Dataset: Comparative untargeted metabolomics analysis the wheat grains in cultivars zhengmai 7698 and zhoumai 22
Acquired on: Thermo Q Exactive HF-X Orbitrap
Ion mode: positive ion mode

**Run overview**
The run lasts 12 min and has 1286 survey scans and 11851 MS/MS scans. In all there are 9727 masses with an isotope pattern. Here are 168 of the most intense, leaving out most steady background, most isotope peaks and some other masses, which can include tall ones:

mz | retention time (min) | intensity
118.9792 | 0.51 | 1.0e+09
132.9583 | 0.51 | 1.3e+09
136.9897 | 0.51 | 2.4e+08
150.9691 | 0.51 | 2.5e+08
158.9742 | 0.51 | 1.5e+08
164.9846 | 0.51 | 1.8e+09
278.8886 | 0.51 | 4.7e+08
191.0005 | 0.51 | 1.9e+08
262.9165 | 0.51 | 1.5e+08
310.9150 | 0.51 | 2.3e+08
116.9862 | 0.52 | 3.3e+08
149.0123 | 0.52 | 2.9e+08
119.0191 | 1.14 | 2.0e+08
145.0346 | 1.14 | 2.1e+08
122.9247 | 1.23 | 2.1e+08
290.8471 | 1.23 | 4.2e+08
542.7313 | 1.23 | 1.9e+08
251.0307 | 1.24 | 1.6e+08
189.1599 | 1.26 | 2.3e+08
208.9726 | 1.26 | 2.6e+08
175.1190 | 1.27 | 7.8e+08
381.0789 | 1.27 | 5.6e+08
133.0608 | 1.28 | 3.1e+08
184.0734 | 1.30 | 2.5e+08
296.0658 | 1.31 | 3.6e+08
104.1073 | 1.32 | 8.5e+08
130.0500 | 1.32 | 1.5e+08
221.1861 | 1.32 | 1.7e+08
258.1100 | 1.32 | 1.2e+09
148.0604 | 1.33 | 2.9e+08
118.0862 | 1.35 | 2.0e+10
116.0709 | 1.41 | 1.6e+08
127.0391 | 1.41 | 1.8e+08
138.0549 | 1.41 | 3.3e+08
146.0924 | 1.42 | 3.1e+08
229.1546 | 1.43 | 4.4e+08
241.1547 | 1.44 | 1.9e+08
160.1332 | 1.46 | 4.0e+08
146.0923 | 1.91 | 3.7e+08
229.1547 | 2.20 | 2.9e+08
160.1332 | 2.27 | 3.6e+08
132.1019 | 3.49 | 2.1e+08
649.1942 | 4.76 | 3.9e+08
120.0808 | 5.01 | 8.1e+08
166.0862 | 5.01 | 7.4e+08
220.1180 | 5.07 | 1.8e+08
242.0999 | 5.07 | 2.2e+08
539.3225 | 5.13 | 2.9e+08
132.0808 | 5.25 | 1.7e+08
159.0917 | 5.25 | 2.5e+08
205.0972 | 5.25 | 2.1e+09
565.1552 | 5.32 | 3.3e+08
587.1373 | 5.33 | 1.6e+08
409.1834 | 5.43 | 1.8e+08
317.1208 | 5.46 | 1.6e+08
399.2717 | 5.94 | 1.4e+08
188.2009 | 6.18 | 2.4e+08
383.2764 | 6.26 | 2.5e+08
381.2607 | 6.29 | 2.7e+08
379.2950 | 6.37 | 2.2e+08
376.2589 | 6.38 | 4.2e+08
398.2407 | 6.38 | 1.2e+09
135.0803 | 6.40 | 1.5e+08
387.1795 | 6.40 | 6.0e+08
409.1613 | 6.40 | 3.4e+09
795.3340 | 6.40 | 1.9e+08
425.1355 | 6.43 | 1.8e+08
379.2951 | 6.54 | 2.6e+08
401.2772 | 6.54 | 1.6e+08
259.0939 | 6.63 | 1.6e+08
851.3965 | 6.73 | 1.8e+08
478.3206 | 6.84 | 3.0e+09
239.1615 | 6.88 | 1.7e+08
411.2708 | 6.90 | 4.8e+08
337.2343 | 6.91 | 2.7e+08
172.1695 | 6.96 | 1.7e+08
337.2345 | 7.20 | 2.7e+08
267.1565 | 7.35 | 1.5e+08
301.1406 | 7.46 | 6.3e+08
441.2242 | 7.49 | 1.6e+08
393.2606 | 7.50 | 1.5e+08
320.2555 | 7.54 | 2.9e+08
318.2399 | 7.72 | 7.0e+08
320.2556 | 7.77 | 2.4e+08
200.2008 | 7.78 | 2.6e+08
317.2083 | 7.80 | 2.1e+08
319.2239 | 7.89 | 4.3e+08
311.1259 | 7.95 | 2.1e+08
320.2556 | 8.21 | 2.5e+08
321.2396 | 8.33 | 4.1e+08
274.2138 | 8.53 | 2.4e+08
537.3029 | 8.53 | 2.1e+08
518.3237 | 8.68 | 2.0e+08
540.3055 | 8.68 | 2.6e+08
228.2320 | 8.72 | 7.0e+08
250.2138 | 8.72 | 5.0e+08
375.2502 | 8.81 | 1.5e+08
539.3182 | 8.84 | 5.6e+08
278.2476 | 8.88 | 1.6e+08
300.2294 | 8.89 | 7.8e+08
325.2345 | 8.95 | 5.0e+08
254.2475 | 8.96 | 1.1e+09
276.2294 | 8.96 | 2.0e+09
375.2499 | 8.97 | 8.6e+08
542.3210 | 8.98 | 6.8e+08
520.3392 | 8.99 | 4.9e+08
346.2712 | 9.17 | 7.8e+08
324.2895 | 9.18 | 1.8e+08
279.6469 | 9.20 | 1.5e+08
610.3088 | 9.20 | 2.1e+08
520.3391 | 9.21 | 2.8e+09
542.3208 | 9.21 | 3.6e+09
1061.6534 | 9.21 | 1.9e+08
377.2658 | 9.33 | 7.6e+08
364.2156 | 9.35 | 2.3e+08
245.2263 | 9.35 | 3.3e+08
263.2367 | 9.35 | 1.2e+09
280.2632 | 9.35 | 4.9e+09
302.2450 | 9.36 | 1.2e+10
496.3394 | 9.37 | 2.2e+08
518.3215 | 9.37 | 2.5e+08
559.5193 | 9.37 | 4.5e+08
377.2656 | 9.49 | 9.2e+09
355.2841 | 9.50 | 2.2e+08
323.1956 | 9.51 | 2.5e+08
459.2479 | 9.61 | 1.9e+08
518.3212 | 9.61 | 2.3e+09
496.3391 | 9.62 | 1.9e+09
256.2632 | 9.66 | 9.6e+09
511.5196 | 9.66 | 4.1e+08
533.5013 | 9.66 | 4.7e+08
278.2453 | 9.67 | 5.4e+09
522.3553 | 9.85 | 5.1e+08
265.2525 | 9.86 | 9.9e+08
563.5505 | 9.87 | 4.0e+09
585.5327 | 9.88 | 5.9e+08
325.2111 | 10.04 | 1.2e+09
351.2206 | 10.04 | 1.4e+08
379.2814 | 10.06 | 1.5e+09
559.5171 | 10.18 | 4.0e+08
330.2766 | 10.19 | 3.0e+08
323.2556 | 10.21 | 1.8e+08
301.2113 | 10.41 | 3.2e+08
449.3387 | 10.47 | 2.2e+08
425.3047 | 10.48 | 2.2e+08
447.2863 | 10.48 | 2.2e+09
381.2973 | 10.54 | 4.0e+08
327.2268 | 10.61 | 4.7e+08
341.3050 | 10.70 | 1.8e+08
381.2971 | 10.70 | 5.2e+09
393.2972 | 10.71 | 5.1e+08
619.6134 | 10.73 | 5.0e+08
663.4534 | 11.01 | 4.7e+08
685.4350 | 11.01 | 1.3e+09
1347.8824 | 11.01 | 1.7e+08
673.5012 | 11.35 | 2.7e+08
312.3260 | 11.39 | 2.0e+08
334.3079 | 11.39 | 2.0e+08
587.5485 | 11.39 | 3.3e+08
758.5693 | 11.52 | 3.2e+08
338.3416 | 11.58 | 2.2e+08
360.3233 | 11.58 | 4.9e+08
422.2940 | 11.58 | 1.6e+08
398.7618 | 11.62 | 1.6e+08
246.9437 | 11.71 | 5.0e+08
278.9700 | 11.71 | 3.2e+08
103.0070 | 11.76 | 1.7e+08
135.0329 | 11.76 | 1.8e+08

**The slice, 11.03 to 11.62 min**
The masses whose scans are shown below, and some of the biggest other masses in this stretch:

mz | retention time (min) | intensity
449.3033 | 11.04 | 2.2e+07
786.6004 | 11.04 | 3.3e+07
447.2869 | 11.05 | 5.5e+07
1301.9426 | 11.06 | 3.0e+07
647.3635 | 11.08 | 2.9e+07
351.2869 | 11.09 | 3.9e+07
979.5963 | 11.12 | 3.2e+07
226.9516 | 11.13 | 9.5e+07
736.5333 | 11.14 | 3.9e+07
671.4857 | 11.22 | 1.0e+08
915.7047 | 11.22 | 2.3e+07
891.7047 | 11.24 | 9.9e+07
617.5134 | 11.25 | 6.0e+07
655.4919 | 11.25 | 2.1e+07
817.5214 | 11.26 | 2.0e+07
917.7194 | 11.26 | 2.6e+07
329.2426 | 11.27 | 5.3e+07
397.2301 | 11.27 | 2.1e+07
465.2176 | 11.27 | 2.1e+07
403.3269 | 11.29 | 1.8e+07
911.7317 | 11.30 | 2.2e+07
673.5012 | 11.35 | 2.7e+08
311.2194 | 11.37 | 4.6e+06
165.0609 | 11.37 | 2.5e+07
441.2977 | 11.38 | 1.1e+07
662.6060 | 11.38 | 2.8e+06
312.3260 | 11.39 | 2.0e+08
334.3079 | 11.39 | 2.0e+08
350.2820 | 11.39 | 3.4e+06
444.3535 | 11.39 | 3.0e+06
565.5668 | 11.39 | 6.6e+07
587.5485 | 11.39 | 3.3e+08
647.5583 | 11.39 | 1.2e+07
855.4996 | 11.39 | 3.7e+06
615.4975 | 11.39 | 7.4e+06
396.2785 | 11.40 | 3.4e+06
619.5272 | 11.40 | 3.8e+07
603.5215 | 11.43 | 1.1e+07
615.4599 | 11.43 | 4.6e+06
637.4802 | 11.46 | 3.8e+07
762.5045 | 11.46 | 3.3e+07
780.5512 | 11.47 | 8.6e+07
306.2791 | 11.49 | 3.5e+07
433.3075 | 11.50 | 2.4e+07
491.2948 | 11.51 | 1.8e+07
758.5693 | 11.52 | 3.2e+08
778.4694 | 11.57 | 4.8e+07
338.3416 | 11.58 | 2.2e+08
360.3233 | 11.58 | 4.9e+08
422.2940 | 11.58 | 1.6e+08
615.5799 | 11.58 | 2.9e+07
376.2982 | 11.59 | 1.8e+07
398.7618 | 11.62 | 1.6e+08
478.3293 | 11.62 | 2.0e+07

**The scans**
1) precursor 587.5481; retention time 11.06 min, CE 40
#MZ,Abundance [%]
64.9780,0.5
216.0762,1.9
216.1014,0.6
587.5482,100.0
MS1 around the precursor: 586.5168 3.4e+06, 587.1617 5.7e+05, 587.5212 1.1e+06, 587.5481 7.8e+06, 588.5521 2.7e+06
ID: The ion is C36H72N2NaO2+. Another ion of the same compound would help confirm this.

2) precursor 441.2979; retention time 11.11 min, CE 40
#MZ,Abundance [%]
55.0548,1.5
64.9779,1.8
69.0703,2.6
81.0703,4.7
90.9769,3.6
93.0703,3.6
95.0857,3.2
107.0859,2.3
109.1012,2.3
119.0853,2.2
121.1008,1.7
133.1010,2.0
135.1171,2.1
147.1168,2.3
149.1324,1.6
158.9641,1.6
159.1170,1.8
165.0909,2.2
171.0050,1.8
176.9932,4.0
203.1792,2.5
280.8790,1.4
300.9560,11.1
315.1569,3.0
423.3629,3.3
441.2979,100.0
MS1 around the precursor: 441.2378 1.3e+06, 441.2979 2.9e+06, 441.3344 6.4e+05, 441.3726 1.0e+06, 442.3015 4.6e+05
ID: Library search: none. Formula: undetermined. Fragments with one fitting formula: 159.1170 C12H15+, 149.1324 C11H17+, 147.1168 C11H15+, 135.1171 C10H15+, 133.1010 C10H13+, 119.0853 C9H11+, 109.1012 C8H13+, 107.0859 C8H11+, 95.0857 C7H11+, 93.0703 C7H9+, 81.0703 C6H9+, 69.0703 C5H9+, 55.0548 C4H7+.

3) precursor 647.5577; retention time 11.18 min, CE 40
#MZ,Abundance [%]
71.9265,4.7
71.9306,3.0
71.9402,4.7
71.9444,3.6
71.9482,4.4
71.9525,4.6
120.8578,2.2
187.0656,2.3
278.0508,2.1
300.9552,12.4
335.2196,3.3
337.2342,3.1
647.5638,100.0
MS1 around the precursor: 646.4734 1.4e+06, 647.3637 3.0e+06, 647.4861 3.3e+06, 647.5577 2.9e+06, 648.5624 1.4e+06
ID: Reads as inorganic or metal-containing ion. Confidence 0.65. The spectrum may be mixed.

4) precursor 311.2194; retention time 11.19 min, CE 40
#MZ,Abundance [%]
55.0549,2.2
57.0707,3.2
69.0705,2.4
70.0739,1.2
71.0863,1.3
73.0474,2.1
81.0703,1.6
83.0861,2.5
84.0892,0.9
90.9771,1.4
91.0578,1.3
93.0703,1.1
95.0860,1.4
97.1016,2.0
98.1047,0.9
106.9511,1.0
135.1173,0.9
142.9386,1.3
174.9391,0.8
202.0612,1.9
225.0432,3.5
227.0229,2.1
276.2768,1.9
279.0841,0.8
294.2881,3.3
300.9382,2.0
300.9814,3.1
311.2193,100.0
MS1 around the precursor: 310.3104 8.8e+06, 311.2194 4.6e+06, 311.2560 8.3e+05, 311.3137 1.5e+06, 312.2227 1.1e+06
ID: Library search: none. Formula: undetermined. Fragments with one fitting formula: 97.1016 C7H13+, 95.0860 C7H11+, 93.0703 C7H9+, 83.0861 C6H11+, 81.0703 C6H9+, 71.0863 C5H11+, 69.0705 C5H9+, 57.0707 C4H9+, 55.0549 C4H7+.

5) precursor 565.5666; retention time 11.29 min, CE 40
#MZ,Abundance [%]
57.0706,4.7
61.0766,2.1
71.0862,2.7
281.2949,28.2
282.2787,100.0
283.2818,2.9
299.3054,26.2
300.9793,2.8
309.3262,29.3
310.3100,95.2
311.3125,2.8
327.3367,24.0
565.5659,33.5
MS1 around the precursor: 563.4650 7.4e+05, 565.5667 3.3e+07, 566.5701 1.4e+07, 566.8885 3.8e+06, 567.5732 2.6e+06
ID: This mass peaks at the same time as that of scan 1, and together they fit one molecule, C36H72N2O2, as [M+Na]+ there and [M+H]+ here. That would make the ion C36H73N2O2+.

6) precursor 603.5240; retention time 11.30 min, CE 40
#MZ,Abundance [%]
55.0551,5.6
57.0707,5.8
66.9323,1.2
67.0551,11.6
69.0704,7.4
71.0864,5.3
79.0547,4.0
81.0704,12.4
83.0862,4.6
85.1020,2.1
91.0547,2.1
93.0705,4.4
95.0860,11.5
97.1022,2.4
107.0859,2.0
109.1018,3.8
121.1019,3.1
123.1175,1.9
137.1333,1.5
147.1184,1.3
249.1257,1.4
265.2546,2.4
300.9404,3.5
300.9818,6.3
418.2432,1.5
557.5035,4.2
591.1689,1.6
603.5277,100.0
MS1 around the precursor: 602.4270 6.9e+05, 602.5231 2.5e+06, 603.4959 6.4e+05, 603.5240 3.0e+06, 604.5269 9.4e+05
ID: Elutes with scan 5, and the two masses fit one molecule, C36H72N2O2, as [M+H]+ there and [M+K]+ here. The ion is then C36H72KN2O2+.
Peak formulas, by exact mass:
m/z 603.5277 C36H72KN2O2+ (precursor)
m/z 249.1257 C13H22KO2+
m/z 137.1333 C10H17+
m/z 123.1175 C9H15+
m/z 121.1019 C9H13+
m/z 109.1018 C8H13+
m/z 107.0859 C8H11+
m/z 97.1022 C7H13+
m/z 95.0860 C7H11+
m/z 93.0705 C7H9+
m/z 91.0547 C7H7+
m/z 85.1020 C6H13+
m/z 83.0862 C6H11+
m/z 81.0704 C6H9+
m/z 79.0547 C6H7+
m/z 71.0864 C5H11+
m/z 69.0704 C5H9+
m/z 67.0551 C5H7+
m/z 57.0707 C4H9+
m/z 55.0551 C4H7+

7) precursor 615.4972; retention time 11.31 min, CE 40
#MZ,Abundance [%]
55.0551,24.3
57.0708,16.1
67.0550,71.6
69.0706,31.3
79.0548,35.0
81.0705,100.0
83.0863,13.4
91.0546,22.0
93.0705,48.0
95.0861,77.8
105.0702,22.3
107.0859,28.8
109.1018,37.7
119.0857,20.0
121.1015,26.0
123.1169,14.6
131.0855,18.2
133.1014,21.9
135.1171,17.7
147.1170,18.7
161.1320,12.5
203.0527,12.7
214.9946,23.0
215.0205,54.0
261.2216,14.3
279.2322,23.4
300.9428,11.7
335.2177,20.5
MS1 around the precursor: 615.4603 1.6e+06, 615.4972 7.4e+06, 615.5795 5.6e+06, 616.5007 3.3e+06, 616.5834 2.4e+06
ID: C39H67O5+; most likely C39H66O5 as [M+H]+. No structure assigned. Confidence 0.82. The spectrum may be mixed.
Peak formulas, by exact mass:
m/z 279.2322 C18H31O2+
m/z 261.2216 C18H29O+
m/z 161.1320 C12H17+
m/z 147.1170 C11H15+
m/z 135.1171 C10H15+
m/z 133.1014 C10H13+
m/z 131.0855 C10H11+
m/z 123.1169 C9H15+
m/z 121.1015 C9H13+
m/z 119.0857 C9H11+
m/z 109.1018 C8H13+
m/z 107.0859 C8H11+
m/z 105.0702 C8H9+
m/z 95.0861 C7H11+
m/z 93.0705 C7H9+
m/z 91.0546 C7H7+
m/z 83.0863 C6H11+
m/z 81.0705 C6H9+
m/z 79.0548 C6H7+
m/z 69.0706 C5H9+
m/z 67.0550 C5H7+
m/z 57.0708 C4H9+
m/z 55.0551 C4H7+

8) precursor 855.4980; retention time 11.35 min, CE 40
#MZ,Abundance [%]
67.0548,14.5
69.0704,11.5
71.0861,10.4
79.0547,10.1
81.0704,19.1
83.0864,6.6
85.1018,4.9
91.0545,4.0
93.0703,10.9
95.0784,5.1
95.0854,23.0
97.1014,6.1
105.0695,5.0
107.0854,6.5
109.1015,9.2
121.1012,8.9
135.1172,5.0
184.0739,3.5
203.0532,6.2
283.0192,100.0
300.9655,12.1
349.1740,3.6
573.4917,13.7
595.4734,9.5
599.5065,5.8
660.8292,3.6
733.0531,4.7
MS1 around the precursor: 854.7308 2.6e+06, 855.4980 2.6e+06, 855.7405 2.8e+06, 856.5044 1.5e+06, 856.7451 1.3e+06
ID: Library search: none. Formula: undetermined. Fragments with one fitting formula: 121.1012 C9H13+, 109.1015 C8H13+, 107.0854 C8H11+, 105.0695 C8H9+, 97.1014 C7H13+, 95.0854 C7H11+, 93.0703 C7H9+, 81.0704 C6H9+, 79.0547 C6H7+, 71.0861 C5H11+, 69.0704 C5H9+, 67.0548 C5H7+. The spectrum may be mixed.

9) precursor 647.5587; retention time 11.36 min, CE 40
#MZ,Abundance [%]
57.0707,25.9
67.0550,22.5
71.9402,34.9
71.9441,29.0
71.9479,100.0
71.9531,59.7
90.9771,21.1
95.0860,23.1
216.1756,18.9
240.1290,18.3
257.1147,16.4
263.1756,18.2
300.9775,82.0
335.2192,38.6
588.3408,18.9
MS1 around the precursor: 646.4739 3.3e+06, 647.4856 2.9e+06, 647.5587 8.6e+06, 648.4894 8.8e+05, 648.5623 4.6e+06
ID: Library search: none. Formula: undetermined. Fragments with one fitting formula: 95.0860 C7H11+, 67.0550 C5H7+, 57.0707 C4H9+.

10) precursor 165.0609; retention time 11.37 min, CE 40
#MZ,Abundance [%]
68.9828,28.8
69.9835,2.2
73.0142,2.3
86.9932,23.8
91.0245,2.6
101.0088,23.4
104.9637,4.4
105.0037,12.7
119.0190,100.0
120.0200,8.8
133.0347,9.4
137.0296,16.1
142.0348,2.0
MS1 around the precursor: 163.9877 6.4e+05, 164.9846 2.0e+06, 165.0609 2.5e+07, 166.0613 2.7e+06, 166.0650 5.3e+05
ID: Probably not a sample metabolite as such: magnesium adduct ion, MgC4H13O5+. Confidence 0.94.

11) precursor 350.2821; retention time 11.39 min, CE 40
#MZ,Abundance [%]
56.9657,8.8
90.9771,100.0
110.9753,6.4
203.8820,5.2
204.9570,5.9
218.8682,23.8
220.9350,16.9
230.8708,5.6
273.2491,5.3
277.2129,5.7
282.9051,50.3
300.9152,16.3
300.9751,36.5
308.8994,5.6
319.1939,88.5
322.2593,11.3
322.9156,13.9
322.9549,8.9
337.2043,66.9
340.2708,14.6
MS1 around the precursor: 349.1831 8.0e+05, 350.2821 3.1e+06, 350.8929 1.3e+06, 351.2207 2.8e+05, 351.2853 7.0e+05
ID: The ion is C20H41KNO+. Another ion of the same compound would help confirm this. Much of the strong signal is not assigned to this ion.

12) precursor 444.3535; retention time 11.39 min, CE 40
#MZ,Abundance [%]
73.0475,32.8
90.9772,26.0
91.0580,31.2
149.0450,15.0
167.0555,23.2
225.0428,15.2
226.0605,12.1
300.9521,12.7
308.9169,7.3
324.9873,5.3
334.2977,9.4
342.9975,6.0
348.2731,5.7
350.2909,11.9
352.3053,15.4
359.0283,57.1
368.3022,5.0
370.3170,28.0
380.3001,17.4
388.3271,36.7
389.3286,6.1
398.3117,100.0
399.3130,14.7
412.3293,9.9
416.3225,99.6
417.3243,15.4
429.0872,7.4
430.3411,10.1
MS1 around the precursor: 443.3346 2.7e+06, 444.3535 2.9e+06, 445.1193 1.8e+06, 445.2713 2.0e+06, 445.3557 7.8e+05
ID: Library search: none. Formula: undetermined. Mass differences fit C2H4 to 416.3225, C2H6O to 398.3117. Fragments with one fitting formula: 149.0450 C5H9O5+.

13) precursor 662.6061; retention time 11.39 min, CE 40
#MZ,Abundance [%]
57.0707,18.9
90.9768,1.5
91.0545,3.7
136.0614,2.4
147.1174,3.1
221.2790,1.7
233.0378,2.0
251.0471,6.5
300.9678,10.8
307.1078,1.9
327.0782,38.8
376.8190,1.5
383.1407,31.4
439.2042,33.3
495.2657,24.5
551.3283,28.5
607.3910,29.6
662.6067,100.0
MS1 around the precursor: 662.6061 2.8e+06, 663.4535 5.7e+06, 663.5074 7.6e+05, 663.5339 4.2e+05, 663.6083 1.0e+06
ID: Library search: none. Formula: undetermined. Fragments with one fitting formula: 147.1174 C11H15+, 91.0545 C7H7+, 57.0707 C4H9+.

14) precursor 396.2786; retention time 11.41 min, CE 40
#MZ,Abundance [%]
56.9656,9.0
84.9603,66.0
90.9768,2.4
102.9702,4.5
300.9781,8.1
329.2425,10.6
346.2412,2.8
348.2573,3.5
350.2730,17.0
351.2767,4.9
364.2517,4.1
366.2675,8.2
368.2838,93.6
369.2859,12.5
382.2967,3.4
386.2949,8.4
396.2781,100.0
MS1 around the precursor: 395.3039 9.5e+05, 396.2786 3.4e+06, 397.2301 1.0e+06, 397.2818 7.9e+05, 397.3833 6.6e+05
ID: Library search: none. Formula: undetermined. Mass differences fit CO to 368.2838, CH2O2 to 350.2730.

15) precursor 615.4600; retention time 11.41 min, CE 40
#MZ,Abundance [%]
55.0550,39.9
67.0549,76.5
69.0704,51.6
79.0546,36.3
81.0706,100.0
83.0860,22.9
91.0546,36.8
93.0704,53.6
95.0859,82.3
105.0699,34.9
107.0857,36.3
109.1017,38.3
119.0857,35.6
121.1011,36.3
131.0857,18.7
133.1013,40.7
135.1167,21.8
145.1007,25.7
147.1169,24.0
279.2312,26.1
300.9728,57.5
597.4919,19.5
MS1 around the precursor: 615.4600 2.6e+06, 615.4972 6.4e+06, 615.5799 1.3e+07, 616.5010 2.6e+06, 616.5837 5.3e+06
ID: Ion formula probably C36H64NaO6+. This spectrum alone may not be enough to confirm it. Confidence 0.51. The spectrum may be mixed.
Peak formulas, by exact mass:
m/z 279.2312 C16H32NaO2+
m/z 147.1169 C11H15+
m/z 145.1007 C11H13+
m/z 135.1167 C10H15+
m/z 133.1013 C10H13+
m/z 131.0857 C10H11+
m/z 121.1011 C9H13+
m/z 119.0857 C9H11+
m/z 109.1017 C8H13+
m/z 107.0857 C8H11+
m/z 105.0699 C8H9+
m/z 95.0859 C7H11+
m/z 93.0704 C7H9+
m/z 91.0546 C7H7+
m/z 83.0860 C6H11+
m/z 81.0706 C6H9+
m/z 79.0546 C6H7+
m/z 69.0704 C5H9+
m/z 67.0549 C5H7+
m/z 55.0550 C4H7+

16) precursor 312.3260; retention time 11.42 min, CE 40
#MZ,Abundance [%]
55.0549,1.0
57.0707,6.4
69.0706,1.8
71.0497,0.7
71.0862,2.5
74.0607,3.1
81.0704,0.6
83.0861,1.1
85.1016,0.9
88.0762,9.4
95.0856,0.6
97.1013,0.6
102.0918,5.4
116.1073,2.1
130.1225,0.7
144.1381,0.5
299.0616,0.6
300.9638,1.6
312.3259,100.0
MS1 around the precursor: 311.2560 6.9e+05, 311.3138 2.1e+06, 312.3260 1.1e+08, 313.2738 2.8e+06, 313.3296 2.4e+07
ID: Appears at about the same time as scan 11, and together they fit one molecule, C20H41NO, as [M+K]+ there and [M+H]+ here. [M+H]+ of C20H41NO; a weak lead is Icosanamide, CCCCCCCCCCCCCCCCCCCC(N)=O or something close to it. Confidence 0.53. Likely class: Fatty Acyls.
Peak formulas, by exact mass:
m/z 312.3259 C20H42NO+ (precursor)
m/z 144.1381 C8H18NO+
m/z 130.1225 C7H16NO+
m/z 116.1073 C6H14NO+
m/z 102.0918 C5H12NO+
m/z 97.1013 C7H13+
m/z 95.0856 C7H11+
m/z 88.0762 C4H10NO+
m/z 85.1016 C6H13+
m/z 83.0861 C6H11+
m/z 81.0704 C6H9+
m/z 74.0607 C3H8NO+
m/z 71.0862 C5H11+
m/z 71.0497 C4H7O+
m/z 69.0706 C5H9+
m/z 57.0707 C4H9+
m/z 55.0549 C4H7+
Candidates for C20H41NO [M+H]+, with the chance of each:
Icosanamide, CCCCCCCCCCCCCCCCCCCC(N)=O, p=0.35
something else, p=0.65

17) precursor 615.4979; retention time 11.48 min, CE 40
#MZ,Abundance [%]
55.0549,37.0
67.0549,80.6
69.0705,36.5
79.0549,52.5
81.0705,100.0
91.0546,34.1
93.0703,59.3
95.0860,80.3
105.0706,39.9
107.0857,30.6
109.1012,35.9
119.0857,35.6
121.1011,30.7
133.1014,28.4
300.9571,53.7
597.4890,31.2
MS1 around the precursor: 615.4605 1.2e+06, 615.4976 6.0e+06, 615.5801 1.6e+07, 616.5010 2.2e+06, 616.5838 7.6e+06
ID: C39H67O5+; most likely C39H66O5 as [M+H]+. No structure assigned. A better scan would help confirm this. Confidence 0.79. The spectrum may be mixed.
Peak formulas, by exact mass:
m/z 597.4890 C39H65O4+ loss of H2O
m/z 133.1014 C10H13+
m/z 121.1011 C9H13+
m/z 119.0857 C9H11+
m/z 109.1012 C8H13+
m/z 107.0857 C8H11+
m/z 105.0706 C8H9+
m/z 95.0860 C7H11+
m/z 93.0703 C7H9+
m/z 91.0546 C7H7+
m/z 81.0705 C6H9+
m/z 79.0549 C6H7+
m/z 69.0705 C5H9+
m/z 67.0549 C5H7+
m/z 55.0549 C4H7+

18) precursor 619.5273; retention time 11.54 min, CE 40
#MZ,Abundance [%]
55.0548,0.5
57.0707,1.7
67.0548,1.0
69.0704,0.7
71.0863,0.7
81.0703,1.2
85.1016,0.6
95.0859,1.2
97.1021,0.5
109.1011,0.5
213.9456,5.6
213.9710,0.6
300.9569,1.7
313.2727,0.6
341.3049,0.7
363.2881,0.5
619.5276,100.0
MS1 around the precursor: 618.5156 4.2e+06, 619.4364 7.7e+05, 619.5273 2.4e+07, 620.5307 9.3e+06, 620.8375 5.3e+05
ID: Ion formula probably C39H71O5+. A better scan would help confirm this.

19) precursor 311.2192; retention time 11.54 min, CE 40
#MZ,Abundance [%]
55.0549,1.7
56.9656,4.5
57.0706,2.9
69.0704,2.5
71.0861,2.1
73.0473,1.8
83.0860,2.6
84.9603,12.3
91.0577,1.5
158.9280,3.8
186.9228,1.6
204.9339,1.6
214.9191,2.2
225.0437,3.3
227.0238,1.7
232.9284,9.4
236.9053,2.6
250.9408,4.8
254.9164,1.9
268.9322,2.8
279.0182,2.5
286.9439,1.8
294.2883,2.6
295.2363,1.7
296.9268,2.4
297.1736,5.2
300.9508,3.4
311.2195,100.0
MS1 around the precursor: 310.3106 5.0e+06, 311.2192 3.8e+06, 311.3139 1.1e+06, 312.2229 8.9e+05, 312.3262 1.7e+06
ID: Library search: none. Formula: undetermined. Fragments with one fitting formula: 83.0860 C6H11+, 71.0861 C5H11+, 69.0704 C5H9+, 57.0706 C4H9+, 55.0549 C4H7+.

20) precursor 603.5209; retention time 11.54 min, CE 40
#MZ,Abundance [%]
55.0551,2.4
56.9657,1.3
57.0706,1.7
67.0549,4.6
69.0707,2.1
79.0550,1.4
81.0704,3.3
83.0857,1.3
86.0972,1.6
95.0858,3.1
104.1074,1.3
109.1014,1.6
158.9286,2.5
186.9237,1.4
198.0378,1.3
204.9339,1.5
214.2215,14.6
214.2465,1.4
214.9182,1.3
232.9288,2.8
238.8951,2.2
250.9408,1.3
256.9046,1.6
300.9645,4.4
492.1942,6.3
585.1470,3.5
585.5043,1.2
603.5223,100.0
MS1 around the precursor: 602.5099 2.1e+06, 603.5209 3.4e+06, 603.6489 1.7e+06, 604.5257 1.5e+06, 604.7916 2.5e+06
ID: This mass peaks at the same time as that of scan 5, and the two masses fit one molecule, C36H72N2O2, as [M+H]+ there and [M+K]+ here. Going by this scan only: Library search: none. Formula: undetermined. Fragments with one fitting formula: 109.1014 C8H13+, 104.1074 C5H14NO+, 95.0858 C7H11+, 86.0972 C5H12N+, 83.0857 C6H11+, 81.0704 C6H9+, 79.0550 C6H7+, 69.0707 C5H9+, 67.0549 C5H7+, 57.0706 C4H9+.

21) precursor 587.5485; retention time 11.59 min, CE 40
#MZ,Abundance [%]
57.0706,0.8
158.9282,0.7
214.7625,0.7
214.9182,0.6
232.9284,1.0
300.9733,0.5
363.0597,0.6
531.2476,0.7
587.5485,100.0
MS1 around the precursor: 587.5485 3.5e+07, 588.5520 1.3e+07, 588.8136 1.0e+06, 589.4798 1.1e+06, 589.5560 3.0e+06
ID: This mass peaks at the same time as that of scan 5, and the two masses fit one molecule, C36H72N2O2, as [M+H]+ there and [M+Na]+ here. So this ion is probably C36H72N2NaO2+.

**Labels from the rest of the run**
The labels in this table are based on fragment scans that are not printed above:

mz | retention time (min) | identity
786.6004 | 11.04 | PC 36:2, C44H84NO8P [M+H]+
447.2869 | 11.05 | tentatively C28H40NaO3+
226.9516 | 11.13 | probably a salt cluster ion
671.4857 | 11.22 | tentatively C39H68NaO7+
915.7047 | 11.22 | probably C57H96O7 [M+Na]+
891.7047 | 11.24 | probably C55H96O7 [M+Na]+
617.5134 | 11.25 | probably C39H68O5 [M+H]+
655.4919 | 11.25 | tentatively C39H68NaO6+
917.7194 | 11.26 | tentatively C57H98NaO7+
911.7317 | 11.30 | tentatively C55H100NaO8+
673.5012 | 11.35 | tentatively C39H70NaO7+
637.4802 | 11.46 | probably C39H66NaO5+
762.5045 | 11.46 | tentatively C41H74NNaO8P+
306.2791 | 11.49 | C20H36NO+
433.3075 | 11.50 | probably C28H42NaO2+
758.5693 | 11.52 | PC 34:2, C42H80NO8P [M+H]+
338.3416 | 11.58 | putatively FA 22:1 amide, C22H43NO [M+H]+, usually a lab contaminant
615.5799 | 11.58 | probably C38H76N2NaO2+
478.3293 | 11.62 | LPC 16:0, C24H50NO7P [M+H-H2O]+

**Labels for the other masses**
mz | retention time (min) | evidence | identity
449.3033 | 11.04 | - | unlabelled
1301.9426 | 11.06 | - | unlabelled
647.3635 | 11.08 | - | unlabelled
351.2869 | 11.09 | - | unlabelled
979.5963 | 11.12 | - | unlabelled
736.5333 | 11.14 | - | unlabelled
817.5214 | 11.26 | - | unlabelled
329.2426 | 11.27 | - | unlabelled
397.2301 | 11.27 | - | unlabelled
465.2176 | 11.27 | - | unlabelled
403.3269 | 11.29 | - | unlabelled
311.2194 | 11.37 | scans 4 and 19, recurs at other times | unlabelled (perhaps background, or a peak's tail)
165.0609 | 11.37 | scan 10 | probably a magnesium adduct ion
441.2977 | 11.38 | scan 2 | unlabelled
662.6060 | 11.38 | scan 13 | unlabelled
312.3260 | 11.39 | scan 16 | tentatively Icosanamide or an isomer, C20H41NO [M+H]+
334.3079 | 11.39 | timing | probably [M+Na]+ of the molecule that gives 312.3260 (tentatively Icosanamide or an isomer)
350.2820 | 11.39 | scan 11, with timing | probably [M+K]+ of the molecule that gives 312.3260 (tentatively Icosanamide or an isomer)
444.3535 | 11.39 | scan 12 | unlabelled
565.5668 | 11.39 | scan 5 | probably C36H72N2O2 [M+H]+
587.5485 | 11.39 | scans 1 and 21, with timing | probably [M+Na]+ of the molecule that gives 565.5668 (C36H72N2O2)
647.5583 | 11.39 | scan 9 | unlabelled
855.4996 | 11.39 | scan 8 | unlabelled
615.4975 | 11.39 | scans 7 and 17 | probably C39H66O5 [M+H]+ (the spectrum may be mixed)
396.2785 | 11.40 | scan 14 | unlabelled
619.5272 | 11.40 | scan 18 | tentatively C39H71O5+
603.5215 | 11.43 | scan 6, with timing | probably [M+K]+ of the molecule that gives 565.5668 (C36H72N2O2)
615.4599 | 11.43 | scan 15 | tentatively C36H64NaO6+ (the spectrum may be mixed)
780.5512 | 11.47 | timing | probably [M+Na]+ of the molecule that gives 758.5693 (PC 34:2)
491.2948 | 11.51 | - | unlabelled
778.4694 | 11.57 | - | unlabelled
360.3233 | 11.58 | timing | probably [M+Na]+ of the molecule that gives 338.3416 (putatively FA 22:1 amide), usually a lab contaminant
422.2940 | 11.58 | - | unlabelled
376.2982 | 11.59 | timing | probably [M+K]+ of the molecule that gives 338.3416 (putatively FA 22:1 amide), usually a lab contaminant
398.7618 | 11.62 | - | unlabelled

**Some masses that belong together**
- At 11.39 min, 3 masses probably come from one molecule, tentatively Icosanamide or an isomer (C20H41NO): 312.3260 [M+H]+, 334.3079 [M+Na]+ and 350.2820 [M+K]+.
- At 11.39 min, 3 masses probably come from one molecule, C36H72N2O2: 565.5668 [M+H]+, 587.5485 [M+Na]+ and 603.5215 [M+K]+.
- At 11.52 min, 2 masses probably come from one molecule, PC 34:2 (C42H80NO8P): 758.5693 [M+H]+ and 780.5512 [M+Na]+.
- At 11.58 min, 3 masses probably come from one molecule, putatively FA 22:1 amide (C22H43NO), usually a lab contaminant: 338.3416 [M+H]+, 360.3233 [M+Na]+ and 376.2982 [M+K]+.